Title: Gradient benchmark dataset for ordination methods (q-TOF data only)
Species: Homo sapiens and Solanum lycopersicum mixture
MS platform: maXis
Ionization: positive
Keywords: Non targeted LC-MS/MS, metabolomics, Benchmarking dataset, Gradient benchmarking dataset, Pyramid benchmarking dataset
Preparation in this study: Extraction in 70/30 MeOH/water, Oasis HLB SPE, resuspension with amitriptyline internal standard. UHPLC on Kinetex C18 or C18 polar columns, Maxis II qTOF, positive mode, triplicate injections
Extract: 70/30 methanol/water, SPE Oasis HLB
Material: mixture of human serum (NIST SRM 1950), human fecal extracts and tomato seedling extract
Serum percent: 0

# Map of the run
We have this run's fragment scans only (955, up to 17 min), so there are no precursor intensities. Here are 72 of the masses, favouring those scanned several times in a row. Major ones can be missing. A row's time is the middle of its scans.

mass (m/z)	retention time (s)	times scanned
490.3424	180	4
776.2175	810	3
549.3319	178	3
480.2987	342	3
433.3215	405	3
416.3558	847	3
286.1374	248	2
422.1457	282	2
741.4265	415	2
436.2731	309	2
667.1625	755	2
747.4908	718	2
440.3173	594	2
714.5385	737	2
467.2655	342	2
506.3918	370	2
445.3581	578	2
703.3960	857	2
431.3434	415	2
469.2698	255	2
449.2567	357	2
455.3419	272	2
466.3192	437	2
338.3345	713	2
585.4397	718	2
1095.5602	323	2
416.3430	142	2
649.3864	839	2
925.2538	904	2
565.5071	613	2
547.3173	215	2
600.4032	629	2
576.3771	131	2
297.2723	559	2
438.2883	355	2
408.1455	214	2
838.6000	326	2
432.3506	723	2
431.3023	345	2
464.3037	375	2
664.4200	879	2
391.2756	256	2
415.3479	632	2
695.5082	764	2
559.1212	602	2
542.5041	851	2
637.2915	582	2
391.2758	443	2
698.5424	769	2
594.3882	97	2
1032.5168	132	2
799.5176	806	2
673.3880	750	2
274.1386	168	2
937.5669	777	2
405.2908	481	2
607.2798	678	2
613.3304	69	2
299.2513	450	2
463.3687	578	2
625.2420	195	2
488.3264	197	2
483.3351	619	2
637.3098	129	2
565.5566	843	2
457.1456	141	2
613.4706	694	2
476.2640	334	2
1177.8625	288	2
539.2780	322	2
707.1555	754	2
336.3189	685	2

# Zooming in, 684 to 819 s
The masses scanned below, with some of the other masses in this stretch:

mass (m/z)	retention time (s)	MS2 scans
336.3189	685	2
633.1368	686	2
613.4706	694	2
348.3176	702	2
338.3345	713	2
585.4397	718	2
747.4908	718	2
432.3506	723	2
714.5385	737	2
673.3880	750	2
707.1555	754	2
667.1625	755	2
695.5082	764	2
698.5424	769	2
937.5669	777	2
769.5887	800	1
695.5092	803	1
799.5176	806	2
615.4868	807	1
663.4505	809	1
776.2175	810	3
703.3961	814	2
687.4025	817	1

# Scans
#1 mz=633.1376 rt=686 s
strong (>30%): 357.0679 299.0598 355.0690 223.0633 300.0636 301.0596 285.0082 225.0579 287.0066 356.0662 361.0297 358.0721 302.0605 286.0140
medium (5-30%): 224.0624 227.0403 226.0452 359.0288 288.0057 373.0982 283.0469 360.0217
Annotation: Ion formula C27H30NaO16+; adduct and structure open. Another ion of the same compound would help confirm this. Confidence 0.95.
Fragment ions:
  225.0579 = C7H13O8+
  227.0403 = C6H11O9+
  283.0469 = C12H11O8+
  287.0066 = C10H7O10+
  361.0297 = C18H10NaO7+

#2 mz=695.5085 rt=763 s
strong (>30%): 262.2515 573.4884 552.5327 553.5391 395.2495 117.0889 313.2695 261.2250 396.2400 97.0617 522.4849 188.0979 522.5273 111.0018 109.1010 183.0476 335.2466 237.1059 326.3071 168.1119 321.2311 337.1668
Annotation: Ion formula probably C40H71O9+. Another ion of the same compound would help confirm this.

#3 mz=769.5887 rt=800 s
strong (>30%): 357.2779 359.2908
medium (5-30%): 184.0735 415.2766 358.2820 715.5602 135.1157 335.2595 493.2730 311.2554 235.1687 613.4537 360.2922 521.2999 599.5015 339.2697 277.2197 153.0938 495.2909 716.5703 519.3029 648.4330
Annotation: Ion formula probably C48H79O7+. The selected precursor is its M+2 isotope peak. Confidence 0.72.

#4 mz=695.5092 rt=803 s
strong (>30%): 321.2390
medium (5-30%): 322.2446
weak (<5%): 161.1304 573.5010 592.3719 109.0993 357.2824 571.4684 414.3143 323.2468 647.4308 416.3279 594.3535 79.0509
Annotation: Ion formula probably C40H71O9+. Another ion of the same compound would help confirm this. Confidence 0.63.
Fragment ions:
  109.0993 = C8H13+
  321.2390 = C20H33O3+

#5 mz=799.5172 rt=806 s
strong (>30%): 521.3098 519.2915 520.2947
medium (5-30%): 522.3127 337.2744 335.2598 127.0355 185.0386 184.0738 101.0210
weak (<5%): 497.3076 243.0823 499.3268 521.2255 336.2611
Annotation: Ion formula probably C45H77NaO8P+. Another ion of the same compound would help confirm this.

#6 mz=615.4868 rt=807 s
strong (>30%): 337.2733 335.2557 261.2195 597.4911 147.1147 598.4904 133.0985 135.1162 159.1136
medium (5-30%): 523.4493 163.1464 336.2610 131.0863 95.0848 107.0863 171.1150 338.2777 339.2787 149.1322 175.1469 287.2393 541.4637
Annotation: Ion formula probably C39H65O5+. The selected precursor is its M+2 isotope peak. Confidence 0.50.

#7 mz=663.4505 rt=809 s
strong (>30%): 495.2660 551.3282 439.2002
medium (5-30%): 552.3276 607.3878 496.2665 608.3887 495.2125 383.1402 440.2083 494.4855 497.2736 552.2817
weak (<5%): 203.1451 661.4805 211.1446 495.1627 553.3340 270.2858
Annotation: [M+H]+ of C42H63O4P, probably Tris(2,4-di-tert-butylphenyl)phosphate, CC(C)(C)c1ccc(OP(=O)(Oc2ccc(C(C)(C)C)cc2C(C)(C)C)Oc2ccc(C(C)(C)C)cc2C(C)(C)C)c(C(C)(C)C)c1. Confidence 0.83. Class: Organic phosphoric acids and derivatives.
Fragment ions:
  203.1451 = C14H19O+
  383.1402 = C22H24O4P+
  439.2002 = C26H32O4P+
  495.2660 = C30H40O4P+
  551.3282 = C34H48O4P+
  607.3878 = C38H56O4P+ loss of C4H8
Structure candidates for C42H63O4P [M+H]+, most likely first:
  Tris(2,4-di-tert-butylphenyl)phosphate, CC(C)(C)c1ccc(OP(=O)(Oc2ccc(C(C)(C)C)cc2C(C)(C)C)Oc2ccc(C(C)(C)C)cc2C(C)(C)C)c(C(C)(C)C)c1 (0.83)
  something else (0.17)

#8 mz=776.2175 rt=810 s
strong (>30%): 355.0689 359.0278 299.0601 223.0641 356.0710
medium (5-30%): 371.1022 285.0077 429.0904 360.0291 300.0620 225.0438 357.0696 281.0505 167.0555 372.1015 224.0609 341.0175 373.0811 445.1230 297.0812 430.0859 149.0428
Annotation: Reads as siloxane background ion. Confidence 0.95.

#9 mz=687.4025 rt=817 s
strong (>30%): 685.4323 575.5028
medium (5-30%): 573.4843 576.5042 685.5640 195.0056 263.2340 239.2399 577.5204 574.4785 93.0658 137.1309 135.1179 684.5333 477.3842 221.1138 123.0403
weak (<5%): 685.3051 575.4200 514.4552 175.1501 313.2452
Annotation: Ion formula probably C44H56NaO5+. Another ion of the same compound would help confirm this.

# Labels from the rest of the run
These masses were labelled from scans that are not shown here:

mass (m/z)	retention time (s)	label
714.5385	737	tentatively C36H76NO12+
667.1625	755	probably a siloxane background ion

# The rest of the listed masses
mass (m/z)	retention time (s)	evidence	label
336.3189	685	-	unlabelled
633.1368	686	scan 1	probably C27H30NaO16+
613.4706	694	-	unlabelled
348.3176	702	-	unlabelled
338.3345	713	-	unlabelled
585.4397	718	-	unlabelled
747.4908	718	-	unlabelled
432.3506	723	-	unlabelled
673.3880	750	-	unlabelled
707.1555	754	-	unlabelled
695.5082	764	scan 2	tentatively C40H71O9+
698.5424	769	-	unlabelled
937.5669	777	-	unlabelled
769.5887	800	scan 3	perhaps an isotope peak of C48H79O7+
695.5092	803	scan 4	tentatively C40H71O9+
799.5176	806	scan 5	tentatively C45H77NaO8P+
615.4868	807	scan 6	perhaps an isotope peak of C39H65O5+
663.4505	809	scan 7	likely Tris(2,4-di-tert-butylphenyl)phosphate, C42H63O4P [M+H]+, usually a lab contaminant
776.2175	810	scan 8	probably a siloxane background ion
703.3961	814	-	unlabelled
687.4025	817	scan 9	tentatively C44H56NaO5+